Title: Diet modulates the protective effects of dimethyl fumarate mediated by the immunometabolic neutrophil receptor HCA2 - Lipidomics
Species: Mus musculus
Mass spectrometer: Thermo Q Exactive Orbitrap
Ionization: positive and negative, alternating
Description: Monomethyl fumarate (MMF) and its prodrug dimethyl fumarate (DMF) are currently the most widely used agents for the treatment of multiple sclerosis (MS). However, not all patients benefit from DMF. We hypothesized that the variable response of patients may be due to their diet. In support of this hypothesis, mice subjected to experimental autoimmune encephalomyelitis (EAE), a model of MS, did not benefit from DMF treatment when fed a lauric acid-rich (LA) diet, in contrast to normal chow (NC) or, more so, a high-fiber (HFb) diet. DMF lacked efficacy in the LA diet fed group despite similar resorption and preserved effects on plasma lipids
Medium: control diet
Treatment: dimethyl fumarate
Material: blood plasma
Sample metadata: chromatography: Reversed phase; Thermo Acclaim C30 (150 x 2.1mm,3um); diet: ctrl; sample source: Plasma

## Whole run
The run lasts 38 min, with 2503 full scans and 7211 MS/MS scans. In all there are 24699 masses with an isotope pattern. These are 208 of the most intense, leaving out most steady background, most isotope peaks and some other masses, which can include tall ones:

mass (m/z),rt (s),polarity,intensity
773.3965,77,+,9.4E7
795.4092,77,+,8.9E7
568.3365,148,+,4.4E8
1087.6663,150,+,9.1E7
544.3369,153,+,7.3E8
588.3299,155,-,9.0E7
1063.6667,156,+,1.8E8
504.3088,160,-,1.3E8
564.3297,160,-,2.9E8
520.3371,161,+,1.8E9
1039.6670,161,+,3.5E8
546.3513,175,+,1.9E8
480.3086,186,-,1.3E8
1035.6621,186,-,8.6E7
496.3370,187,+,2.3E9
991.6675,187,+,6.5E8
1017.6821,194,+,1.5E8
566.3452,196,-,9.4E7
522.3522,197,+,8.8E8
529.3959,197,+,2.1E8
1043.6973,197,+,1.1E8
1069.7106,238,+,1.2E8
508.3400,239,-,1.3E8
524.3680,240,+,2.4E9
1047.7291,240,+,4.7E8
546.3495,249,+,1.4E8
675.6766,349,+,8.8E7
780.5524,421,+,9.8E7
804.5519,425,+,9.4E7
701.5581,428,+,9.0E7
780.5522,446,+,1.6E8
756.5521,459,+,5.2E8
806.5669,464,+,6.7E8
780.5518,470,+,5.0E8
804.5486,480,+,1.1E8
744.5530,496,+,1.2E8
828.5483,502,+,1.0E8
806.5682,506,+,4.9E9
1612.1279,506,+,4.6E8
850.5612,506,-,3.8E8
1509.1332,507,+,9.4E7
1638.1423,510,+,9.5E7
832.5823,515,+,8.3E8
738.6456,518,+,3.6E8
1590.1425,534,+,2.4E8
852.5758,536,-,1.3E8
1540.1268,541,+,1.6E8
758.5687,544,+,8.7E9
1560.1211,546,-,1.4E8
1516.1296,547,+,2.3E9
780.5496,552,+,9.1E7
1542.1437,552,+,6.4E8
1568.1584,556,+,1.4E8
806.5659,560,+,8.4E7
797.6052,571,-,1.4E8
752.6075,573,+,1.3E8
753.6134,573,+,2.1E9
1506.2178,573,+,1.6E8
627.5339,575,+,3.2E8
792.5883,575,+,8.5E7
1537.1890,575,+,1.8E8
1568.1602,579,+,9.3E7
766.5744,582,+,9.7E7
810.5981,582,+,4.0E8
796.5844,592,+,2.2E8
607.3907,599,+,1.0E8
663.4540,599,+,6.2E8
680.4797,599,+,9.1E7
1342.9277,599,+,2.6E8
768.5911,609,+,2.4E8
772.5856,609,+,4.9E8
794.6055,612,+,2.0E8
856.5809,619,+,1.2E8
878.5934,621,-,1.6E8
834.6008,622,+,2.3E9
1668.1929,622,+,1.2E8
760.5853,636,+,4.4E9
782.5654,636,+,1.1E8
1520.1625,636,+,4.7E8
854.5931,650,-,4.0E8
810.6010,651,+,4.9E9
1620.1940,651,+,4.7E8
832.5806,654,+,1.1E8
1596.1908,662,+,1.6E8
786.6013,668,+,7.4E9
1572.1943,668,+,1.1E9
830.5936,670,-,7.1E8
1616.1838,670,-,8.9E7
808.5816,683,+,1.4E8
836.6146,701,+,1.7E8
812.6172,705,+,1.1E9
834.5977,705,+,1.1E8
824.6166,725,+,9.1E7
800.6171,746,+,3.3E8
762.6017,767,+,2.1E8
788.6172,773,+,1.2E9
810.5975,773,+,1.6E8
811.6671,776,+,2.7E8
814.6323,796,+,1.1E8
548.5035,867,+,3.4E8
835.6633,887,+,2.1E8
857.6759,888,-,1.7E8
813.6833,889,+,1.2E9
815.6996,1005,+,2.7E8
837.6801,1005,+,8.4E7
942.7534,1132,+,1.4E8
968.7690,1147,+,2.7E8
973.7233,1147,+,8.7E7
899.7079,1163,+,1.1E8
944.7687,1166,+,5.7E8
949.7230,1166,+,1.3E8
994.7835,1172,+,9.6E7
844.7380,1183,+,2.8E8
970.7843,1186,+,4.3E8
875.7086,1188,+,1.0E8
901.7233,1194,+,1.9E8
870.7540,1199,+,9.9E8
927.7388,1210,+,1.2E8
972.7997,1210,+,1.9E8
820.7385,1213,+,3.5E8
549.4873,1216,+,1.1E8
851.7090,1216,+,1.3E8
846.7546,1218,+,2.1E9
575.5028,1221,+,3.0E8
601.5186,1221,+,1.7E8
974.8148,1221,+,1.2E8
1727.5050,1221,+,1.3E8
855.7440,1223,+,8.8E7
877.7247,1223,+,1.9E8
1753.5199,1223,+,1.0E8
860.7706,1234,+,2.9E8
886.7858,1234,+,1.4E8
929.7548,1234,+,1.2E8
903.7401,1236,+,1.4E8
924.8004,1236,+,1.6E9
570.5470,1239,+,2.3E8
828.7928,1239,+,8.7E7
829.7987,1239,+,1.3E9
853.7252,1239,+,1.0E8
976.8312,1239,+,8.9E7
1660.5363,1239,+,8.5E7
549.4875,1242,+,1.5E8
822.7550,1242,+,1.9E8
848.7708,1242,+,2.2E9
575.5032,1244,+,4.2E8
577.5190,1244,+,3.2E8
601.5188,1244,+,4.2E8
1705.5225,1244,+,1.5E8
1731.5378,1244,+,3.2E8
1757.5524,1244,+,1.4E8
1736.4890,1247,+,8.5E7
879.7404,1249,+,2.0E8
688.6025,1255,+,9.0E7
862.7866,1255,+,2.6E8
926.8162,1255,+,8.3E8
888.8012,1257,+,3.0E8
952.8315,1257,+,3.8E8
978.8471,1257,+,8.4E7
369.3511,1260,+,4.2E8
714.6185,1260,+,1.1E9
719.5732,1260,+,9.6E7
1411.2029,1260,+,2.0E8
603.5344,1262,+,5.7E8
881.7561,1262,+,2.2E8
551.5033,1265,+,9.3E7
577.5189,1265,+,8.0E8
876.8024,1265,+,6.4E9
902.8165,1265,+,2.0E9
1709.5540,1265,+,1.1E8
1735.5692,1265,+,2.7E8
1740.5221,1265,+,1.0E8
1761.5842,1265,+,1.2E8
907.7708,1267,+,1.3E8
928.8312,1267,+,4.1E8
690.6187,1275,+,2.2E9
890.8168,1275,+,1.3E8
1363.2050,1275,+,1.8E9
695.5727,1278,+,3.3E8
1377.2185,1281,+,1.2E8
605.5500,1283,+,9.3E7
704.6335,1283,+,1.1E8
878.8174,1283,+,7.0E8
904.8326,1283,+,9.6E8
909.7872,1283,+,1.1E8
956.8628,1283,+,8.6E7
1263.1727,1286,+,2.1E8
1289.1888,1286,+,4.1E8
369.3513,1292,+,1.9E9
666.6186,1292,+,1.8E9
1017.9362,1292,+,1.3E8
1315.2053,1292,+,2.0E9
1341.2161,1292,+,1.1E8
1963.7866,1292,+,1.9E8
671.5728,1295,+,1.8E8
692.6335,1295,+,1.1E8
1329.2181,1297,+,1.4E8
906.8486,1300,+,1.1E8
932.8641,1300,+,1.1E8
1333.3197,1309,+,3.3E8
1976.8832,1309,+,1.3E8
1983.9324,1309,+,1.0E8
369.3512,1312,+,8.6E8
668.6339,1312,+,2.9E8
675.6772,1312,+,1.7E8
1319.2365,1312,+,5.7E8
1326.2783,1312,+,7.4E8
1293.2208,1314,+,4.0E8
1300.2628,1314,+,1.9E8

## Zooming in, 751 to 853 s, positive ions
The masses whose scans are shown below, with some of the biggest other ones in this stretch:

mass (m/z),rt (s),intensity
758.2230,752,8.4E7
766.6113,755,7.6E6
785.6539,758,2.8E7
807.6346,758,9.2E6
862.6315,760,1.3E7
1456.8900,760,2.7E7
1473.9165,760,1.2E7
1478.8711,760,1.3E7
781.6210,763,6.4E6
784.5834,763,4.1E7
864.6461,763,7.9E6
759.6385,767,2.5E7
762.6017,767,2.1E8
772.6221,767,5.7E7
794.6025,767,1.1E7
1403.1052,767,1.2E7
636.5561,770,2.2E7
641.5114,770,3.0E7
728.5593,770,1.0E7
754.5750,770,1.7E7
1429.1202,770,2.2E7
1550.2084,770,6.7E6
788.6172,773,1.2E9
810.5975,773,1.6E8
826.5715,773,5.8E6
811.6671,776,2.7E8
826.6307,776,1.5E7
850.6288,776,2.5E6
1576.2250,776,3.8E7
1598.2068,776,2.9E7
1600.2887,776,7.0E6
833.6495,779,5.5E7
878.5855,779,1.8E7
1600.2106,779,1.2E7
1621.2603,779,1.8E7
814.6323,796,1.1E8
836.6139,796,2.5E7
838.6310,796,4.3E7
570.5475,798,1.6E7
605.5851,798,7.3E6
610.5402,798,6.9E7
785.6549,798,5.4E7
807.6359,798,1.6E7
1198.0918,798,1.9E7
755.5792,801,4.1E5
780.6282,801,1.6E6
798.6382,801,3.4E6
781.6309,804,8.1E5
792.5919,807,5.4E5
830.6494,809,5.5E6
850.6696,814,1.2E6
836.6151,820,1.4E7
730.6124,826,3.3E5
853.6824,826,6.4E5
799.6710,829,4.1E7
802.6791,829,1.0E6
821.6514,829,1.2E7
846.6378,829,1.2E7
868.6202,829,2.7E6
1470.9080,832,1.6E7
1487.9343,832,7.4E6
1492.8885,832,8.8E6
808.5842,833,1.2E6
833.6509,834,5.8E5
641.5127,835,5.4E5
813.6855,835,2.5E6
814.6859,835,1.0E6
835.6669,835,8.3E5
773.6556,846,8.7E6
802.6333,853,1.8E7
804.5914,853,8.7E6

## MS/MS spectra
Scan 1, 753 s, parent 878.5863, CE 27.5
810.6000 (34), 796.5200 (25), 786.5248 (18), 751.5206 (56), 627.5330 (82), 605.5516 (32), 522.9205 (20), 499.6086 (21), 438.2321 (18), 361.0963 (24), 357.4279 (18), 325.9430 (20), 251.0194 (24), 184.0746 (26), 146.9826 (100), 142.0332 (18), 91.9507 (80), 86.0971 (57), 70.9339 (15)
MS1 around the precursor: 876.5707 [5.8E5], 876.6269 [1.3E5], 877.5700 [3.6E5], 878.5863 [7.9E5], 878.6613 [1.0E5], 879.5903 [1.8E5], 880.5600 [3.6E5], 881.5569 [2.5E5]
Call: Best ion formula, uncertain: C47H86NNaO10P+. Another ion of the same compound would help confirm this.
Fragment ions:
86.0971 = C5H12N+
146.9826 = C2H5NaO4P+
251.0194 = C11H7O7+

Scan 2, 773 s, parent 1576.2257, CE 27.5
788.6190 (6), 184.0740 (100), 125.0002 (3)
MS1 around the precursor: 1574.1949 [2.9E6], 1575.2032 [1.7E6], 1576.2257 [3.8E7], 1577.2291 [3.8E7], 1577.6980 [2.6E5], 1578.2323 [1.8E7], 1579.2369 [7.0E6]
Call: Lipid PC 36:1 (C44H86NO8P, [2M+H]+); chains and positions are not fixed. Another ion of the same compound would help confirm this.
Fragment ions:
184.0740 = C5H15NO4P+

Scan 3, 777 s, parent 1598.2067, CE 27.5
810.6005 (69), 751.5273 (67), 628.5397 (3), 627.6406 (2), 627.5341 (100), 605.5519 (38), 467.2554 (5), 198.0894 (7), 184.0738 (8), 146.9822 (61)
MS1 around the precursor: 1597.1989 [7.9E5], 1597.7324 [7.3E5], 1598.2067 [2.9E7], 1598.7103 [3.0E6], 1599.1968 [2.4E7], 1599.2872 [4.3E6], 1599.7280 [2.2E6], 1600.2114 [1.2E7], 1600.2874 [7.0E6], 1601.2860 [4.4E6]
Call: Elutes with scan 2, and the two masses fit one molecule, C44H86NO8P, as [2M+H]+ there and [2M+Na]+ here. So this ion is probably C88H172N2NaO16P2+.

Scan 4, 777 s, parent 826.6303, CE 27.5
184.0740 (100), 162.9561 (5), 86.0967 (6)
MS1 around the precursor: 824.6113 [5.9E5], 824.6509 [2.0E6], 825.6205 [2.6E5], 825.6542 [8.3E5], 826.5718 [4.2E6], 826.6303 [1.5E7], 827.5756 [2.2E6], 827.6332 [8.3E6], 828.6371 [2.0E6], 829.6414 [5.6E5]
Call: Best ion formula, uncertain: C47H89NO8P+.
Fragment ions:
86.0967 = C5H12N+
184.0740 = C5H15NO4P+

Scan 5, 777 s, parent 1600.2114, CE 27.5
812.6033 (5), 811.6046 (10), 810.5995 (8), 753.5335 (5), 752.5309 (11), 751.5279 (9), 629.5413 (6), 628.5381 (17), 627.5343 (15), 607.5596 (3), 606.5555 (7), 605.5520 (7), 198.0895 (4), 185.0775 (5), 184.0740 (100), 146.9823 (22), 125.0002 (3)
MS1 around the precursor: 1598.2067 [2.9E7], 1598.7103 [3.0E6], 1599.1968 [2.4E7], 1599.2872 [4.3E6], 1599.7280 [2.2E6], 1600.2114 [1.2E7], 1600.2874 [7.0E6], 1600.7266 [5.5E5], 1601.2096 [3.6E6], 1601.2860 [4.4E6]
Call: Best ion formula, uncertain: C90H173N2O16P2+.
Fragment ions:
184.0740 = C5H15NO4P+
198.0895 = C6H17NO4P+

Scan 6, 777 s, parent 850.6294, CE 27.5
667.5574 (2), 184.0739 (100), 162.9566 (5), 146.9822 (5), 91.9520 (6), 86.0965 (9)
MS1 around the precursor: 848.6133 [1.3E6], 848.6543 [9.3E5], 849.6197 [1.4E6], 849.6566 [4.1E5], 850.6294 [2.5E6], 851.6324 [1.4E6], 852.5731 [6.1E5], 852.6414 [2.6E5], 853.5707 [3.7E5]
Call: Best ion formula, uncertain: C49H89NO8P+.
Fragment ions:
86.0965 = C5H12N+
184.0739 = C5H15NO4P+

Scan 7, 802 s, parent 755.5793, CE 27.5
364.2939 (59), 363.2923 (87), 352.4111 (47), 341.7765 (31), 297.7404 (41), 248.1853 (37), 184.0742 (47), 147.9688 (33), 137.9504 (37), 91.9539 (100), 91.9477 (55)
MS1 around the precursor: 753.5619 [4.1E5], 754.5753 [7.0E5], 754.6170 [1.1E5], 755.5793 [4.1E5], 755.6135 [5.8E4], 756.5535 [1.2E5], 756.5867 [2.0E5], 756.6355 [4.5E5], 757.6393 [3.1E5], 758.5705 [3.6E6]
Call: Ion formula C43H81NO7P+; adduct and structure open. What was isolated is the M+1 isotope of that ion.

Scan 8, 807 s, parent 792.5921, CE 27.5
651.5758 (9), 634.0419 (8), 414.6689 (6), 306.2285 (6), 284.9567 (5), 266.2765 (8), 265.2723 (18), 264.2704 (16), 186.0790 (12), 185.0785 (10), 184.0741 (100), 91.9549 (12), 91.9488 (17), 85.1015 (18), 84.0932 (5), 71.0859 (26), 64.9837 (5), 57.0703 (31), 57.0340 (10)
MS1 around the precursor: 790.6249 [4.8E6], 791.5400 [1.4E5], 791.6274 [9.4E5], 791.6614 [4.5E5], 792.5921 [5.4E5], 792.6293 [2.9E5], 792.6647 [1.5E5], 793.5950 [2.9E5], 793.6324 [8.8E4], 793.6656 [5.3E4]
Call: Best ion formula, uncertain: C46H83NO7P+. Class: Glycerophospholipids.
Fragment ions:
57.0340 = C3H5O+
57.0703 = C4H9+
71.0859 = C5H11+
85.1015 = C6H13+
184.0741 = C5H15NO4P+
264.2704 = C18H34N+
651.5758 = C44H75O3+

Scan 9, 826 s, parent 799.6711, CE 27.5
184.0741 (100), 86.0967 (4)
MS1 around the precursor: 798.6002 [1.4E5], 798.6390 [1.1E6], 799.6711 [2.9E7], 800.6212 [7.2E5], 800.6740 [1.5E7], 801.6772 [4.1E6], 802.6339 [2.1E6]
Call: Lipid SM 41:2;O2 (C46H91N2O6P, [M+H]+); chains and positions are not fixed.
Fragment ions:
184.0741 = C5H15NO4P+

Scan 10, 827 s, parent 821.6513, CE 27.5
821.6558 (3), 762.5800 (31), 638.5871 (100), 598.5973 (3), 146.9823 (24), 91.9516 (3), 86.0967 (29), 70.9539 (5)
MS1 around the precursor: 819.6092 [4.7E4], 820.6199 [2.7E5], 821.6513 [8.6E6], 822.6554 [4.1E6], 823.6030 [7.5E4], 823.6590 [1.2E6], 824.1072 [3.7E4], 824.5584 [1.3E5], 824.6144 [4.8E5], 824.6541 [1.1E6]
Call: Comes out with scan 9, and together they fit one molecule, C46H91N2O6P, as [M+H]+ there and [M+Na]+ here. That would make the ion C46H91N2NaO6P+.
Fragment ions:
86.0967 = C5H12N+
146.9823 = C2H5NaO4P+
762.5800 = C43H82NNaO6P+ (C3H9N lost)
821.6558 = C46H91N2NaO6P+ precursor

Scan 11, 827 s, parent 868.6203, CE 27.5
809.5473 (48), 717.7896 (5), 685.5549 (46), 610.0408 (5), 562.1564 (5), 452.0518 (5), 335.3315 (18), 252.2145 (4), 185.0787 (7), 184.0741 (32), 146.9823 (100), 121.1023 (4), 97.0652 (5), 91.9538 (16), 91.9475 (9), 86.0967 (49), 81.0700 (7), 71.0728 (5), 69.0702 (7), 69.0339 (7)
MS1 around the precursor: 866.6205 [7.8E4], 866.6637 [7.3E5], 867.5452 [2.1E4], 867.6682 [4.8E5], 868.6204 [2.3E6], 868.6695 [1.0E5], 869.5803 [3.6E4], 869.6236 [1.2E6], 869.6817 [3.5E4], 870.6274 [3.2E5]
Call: Lipid PC O-42:7 (C50H88NO7P, [M+Na]+); chains and positions are not fixed. Another ion of the same compound would help confirm this.
Fragment ions:
69.0339 = C4H5O+
69.0702 = C5H9+
81.0700 = C6H9+
86.0967 = C5H12N+
97.0652 = C6H9O+
121.1023 = C9H13+
146.9823 = C2H5NaO4P+
809.5473 = C47H79NaO7P+ (C3H9N lost)

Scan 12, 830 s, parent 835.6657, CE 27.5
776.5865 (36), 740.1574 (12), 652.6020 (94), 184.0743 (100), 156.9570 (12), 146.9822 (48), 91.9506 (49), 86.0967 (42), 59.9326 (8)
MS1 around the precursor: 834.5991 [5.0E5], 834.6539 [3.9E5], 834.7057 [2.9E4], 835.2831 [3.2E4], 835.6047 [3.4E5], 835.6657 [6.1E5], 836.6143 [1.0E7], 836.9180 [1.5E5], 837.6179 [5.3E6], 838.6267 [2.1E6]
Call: Ion formula C47H93N2NaO6P+; adduct and structure open. Class: Sphingolipids.
Fragment ions:
86.0967 = C5H12N+
146.9822 = C2H5NaO4P+
156.9570 = C4NO4P+•

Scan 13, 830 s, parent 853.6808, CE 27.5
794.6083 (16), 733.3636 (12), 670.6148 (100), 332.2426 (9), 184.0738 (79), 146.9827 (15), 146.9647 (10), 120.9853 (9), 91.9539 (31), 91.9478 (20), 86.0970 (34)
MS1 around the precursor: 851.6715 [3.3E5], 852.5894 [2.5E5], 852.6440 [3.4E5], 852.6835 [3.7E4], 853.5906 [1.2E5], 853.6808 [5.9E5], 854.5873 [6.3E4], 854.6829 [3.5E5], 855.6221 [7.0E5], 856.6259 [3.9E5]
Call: Neutral losses: C3H9N to 794.6083. Low-mass fragments fit 86.0970 C5H12N+.

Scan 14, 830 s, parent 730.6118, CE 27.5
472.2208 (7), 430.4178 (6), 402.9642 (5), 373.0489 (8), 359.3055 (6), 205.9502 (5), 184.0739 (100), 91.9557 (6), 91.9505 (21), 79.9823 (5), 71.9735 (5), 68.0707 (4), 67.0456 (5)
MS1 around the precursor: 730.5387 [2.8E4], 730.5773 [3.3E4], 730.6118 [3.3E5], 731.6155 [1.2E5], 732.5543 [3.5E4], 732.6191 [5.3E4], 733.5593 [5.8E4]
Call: Best ion formula, uncertain: C42H85NO6P+. This scan alone may not settle the call.
Fragment ions:
184.0739 = C5H15NO4P+

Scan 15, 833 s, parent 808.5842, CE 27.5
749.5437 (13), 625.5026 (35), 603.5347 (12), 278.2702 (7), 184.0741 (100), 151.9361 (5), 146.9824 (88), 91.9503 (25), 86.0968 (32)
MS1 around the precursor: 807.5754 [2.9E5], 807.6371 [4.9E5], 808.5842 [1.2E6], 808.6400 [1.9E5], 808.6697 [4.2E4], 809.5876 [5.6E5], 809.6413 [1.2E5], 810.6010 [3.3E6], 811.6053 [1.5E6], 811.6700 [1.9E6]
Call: Best ion formula, uncertain: C44H84NNaO8P+. Class: Glycerophospholipids. This scan alone may not settle the call.
Fragment ions:
86.0968 = C5H12N+
146.9824 = C2H5NaO4P+
749.5437 = C42H79NaO7P+ (C2H5NO lost)

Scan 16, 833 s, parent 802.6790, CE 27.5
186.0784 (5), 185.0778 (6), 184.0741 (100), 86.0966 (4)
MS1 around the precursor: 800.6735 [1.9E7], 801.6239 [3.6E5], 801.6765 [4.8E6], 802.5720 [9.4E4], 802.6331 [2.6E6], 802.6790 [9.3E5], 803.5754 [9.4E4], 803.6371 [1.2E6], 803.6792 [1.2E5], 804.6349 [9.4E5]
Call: A weak lead: SM 40:2;O2, C45H89N2O6P, [M+NH4]+. Another ion of the same compound would help confirm this. The spectrum may be mixed.
Fragment ions:
184.0741 = C5H15NO4P+

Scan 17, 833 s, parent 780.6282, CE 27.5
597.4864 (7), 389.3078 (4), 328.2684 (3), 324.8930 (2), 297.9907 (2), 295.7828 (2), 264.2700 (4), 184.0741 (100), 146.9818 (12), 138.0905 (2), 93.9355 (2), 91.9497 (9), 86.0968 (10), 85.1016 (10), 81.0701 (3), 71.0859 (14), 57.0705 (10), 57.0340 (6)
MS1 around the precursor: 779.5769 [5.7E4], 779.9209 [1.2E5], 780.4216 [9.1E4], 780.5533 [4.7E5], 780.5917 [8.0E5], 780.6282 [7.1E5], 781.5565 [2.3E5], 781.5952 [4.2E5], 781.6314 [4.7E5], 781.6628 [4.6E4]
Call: Low-mass fragments fit 86.0968 C5H12N+, 85.1016 C6H13+, 71.0859 C5H11+, 57.0705 C4H9+, 57.0340 C3H5O+. The spectrum may be mixed.

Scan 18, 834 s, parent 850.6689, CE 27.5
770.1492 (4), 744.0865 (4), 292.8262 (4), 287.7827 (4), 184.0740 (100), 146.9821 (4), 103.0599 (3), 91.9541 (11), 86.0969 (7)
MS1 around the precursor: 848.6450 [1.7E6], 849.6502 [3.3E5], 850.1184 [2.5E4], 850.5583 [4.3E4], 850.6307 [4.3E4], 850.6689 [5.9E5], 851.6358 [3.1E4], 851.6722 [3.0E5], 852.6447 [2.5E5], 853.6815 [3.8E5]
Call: Probably PC O-42:5, C50H92NO7P, as [M+H]+. This scan alone may not settle the call.
Fragment ions:
86.0969 = C5H12N+
184.0740 = C5H15NO4P+

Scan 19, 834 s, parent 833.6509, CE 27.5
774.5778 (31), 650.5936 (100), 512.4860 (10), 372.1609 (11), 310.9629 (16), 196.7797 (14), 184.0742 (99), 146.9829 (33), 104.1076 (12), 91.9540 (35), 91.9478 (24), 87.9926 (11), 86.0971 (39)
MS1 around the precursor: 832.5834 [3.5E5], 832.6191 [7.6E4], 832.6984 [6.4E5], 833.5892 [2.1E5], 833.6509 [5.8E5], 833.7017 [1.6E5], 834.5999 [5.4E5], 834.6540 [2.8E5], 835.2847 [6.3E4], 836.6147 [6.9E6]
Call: Best ion formula, uncertain: C47H91N2NaO6P+.
Fragment ions:
86.0971 = C5H12N+
104.1076 = C5H14NO+
146.9829 = C2H5NaO4P+
512.4860 = C35H62NO+
774.5778 = C44H82NNaO6P+ (C3H9N lost)

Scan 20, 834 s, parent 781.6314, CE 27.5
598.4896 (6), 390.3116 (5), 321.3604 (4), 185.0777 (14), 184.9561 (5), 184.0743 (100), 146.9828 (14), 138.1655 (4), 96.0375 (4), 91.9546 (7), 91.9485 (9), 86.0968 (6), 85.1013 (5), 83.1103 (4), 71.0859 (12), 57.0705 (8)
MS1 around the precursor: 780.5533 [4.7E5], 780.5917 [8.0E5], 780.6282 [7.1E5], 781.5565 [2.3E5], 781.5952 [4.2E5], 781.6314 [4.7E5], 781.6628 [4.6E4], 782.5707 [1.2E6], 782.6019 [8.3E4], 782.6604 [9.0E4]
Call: Low-mass fragments fit 86.0968 C5H12N+, 85.1013 C6H13+, 71.0859 C5H11+, 57.0705 C4H9+. The spectrum may be mixed.

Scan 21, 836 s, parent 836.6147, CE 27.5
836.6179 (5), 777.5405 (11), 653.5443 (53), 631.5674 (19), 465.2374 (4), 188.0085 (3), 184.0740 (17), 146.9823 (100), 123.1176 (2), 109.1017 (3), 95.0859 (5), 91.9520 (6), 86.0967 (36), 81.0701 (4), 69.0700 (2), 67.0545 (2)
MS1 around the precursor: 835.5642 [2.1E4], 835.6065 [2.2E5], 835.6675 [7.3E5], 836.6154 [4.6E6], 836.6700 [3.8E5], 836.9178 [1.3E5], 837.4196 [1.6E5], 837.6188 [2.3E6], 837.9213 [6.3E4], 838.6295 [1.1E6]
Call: Best ion formula, uncertain: C46H88NNaO8P+. Class: Glycerophospholipids.
Fragment ions:
81.0701 = C6H9+
86.0967 = C5H12N+
95.0859 = C7H11+
146.9823 = C2H5NaO4P+
465.2374 = C23H39NaO6P+
777.5405 = C43H79NaO8P+ (C3H9N lost)
836.6179 = C46H88NNaO8P+ precursor

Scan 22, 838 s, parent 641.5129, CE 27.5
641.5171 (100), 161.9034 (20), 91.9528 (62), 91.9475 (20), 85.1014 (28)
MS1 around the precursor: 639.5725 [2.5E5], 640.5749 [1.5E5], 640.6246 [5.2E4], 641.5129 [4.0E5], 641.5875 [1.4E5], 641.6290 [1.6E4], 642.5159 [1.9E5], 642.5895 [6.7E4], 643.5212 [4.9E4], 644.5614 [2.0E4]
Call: Likely inorganic or metal-containing ion.

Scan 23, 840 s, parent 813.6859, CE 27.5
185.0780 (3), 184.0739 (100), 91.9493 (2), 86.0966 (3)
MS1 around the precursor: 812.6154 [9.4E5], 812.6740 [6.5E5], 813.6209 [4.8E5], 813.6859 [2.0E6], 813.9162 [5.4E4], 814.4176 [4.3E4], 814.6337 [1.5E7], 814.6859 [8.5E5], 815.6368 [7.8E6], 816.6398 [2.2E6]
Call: SM 42:2;O2, C47H93N2O6P, [M+H]+; sphingomyelin by its class-specific fragments.
Fragment ions:
184.0739 = C5H15NO4P+

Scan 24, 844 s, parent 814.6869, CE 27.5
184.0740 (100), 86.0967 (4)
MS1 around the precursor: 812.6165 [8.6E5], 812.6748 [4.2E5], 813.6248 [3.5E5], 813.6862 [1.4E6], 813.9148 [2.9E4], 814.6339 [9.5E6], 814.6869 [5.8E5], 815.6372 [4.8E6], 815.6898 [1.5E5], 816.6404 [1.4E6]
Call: Lipid SM 42:2;O2 (C47H93N2O6P, [M+H]+); chains and positions are not fixed. What was isolated is the M+1 isotope of that ion. The spectrum may be mixed.

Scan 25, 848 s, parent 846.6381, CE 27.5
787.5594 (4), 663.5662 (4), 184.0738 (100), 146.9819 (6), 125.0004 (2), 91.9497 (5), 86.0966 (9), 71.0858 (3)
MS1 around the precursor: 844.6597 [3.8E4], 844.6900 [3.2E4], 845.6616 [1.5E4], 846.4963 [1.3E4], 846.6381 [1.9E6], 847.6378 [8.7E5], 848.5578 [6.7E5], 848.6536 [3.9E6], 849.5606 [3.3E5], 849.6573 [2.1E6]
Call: This mass peaks at the same time as that of scan 11, and together they fit one molecule, C50H88NO7P, as [M+Na]+ there and [M+H]+ here. So this ion is probably C50H89NO7P+.
Fragment ions:
86.0966 = C5H12N+
184.0738 = C5H15NO4P+

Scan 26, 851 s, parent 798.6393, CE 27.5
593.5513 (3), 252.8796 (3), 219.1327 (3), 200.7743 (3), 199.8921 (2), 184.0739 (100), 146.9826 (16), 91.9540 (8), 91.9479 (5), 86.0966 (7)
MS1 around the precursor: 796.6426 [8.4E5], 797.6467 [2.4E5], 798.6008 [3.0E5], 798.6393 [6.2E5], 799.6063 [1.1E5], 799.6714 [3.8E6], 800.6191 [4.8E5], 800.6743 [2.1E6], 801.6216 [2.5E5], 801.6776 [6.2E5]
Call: C46H89NO7P+; most likely C46H88NO7P as [M+H]+. No structure assigned. Class: Glycerophospholipids. This scan alone may not settle the call.
Fragment ions:
86.0966 = C5H12N+
184.0739 = C5H15NO4P+

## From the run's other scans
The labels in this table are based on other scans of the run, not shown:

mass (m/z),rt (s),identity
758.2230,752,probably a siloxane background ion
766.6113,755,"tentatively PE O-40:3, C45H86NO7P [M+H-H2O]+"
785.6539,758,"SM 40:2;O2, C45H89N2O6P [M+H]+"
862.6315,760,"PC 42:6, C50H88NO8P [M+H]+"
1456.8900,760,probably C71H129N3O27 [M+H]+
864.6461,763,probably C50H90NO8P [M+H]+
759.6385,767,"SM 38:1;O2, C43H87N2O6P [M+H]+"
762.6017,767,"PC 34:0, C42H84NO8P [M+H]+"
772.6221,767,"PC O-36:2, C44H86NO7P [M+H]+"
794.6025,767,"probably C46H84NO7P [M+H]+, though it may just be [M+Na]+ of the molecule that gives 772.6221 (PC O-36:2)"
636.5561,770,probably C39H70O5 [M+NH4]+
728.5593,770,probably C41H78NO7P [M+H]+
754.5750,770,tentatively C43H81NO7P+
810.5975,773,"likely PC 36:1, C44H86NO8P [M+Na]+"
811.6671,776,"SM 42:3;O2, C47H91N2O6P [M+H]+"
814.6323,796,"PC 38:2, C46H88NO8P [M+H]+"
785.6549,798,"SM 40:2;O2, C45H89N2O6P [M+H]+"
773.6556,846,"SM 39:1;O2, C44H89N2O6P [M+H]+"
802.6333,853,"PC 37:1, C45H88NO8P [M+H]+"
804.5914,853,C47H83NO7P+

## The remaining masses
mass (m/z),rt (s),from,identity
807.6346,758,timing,probably [M+Na]+ of the molecule that gives 785.6539 (SM 40:2;O2)
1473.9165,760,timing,probably [M+NH4]+ of the molecule that gives 1456.8900 (C71H129N3O27)
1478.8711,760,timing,probably [M+Na]+ of the molecule that gives 1456.8900 (C71H129N3O27)
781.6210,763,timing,probably [M+Na]+ of the molecule that gives 759.6385 (SM 38:1;O2)
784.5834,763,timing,probably [M+Na]+ of the molecule that gives 762.6017 (PC 34:0)
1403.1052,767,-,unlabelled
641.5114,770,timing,probably [M+Na]+ of the molecule that gives 636.5561 (C39H70O5)
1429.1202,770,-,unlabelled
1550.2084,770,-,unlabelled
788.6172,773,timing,probably [M+H]+ of the molecule that gives 810.5975 (likely PC 36:1)
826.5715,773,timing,probably [M+K]+ of the molecule that gives 810.5975 (likely PC 36:1)
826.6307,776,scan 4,tentatively C47H89NO8P+
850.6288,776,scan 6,tentatively C49H89NO8P+
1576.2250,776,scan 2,"likely PC 36:1, C44H86NO8P [2M+H]+"
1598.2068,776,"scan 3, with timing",probably [2M+Na]+ of the molecule that gives 810.5975 (likely PC 36:1)
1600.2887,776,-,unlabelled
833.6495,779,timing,probably [M+Na]+ of the molecule that gives 811.6671 (SM 42:3;O2)
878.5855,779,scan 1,tentatively C47H86NNaO10P+
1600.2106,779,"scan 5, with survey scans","probably an isotope peak of 1598.2068, and not the ion that its scan alone suggests"
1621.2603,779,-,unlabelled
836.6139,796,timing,probably [M+Na]+ of the molecule that gives 814.6323 (PC 38:2)
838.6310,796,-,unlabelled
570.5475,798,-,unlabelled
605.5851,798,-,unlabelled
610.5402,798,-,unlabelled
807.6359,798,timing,probably [M+Na]+ of the molecule that gives 785.6549 (SM 40:2;O2)
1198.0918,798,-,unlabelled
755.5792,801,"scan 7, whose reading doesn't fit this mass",unlabelled
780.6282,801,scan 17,unlabelled
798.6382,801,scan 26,probably C46H88NO7P [M+H]+
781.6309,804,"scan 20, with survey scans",probably an isotope peak of 780.6282
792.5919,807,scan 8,tentatively C46H83NO7P+
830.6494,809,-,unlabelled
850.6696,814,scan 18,"likely PC O-42:5, C50H92NO7P [M+H]+"
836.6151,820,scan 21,tentatively C46H88NNaO8P+
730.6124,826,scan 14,tentatively C42H85NO6P+
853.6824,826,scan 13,unlabelled
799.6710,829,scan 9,"SM 41:2;O2, C46H91N2O6P [M+H]+"
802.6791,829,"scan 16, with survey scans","probably an isotope peak of 799.6710, and not the ion that its scan alone suggests"
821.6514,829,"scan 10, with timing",probably [M+Na]+ of the molecule that gives 799.6710 (SM 41:2;O2)
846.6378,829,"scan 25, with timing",probably [M+H]+ of the molecule that gives 868.6202 (likely PC O-42:7)
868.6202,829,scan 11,"likely PC O-42:7, C50H88NO7P [M+Na]+"
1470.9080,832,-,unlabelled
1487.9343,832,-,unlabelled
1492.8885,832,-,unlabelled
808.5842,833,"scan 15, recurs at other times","tentatively C44H84NNaO8P+ (perhaps background, or a peak's tail)"
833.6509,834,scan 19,tentatively C47H91N2NaO6P+
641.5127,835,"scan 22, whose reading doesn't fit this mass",unlabelled
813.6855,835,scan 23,"SM 42:2;O2, C47H93N2O6P [M+H]+"
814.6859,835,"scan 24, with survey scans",probably an isotope peak of 813.6855
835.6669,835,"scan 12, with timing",probably [M+Na]+ of the molecule that gives 813.6855 (SM 42:2;O2)

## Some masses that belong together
- At 758 s, 2 masses probably come from one molecule, SM 40:2;O2 (C45H89N2O6P): 785.6539 [M+H]+ and 807.6346 [M+Na]+.
- At 760 s, 3 masses probably come from one molecule, C71H129N3O27: 1456.8900 [M+H]+, 1478.8711 [M+Na]+ and 1473.9165 [M+NH4]+.
- At 767 s, 2 masses probably come from one molecule, PC 34:0 (C42H84NO8P): 762.6017 [M+H]+ and 784.5834 [M+Na]+.
- At 767 s, 2 masses probably come from one molecule, SM 38:1;O2 (C43H87N2O6P): 759.6385 [M+H]+ and 781.6210 [M+Na]+.
- At 770 s, 2 masses probably come from one molecule, C39H70O5: 636.5561 [M+NH4]+ and 641.5114 [M+Na]+.
- At 773 s, 4 masses probably come from one molecule, likely PC 36:1 (C44H86NO8P): 810.5975 [M+Na]+, 788.6172 [M+H]+, 826.5715 [M+K]+ and 1598.2068 [2M+Na]+.
- At 776 s, 2 masses probably come from one molecule, SM 42:3;O2 (C47H91N2O6P): 811.6671 [M+H]+ and 833.6495 [M+Na]+.
- At 796 s, 2 masses probably come from one molecule, PC 38:2 (C46H88NO8P): 814.6323 [M+H]+ and 836.6139 [M+Na]+.
- At 798 s, 2 masses probably come from one molecule, SM 40:2;O2 (C45H89N2O6P): 785.6549 [M+H]+ and 807.6359 [M+Na]+.
- At 829 s, 2 masses probably come from one molecule, SM 41:2;O2 (C46H91N2O6P): 799.6710 [M+H]+ and 821.6514 [M+Na]+.
- At 829 s, 2 masses probably come from one molecule, likely PC O-42:7 (C50H88NO7P): 868.6202 [M+Na]+ and 846.6378 [M+H]+.
- At 835 s, 2 masses probably come from one molecule, SM 42:2;O2 (C47H93N2O6P): 813.6855 [M+H]+ and 835.6669 [M+Na]+.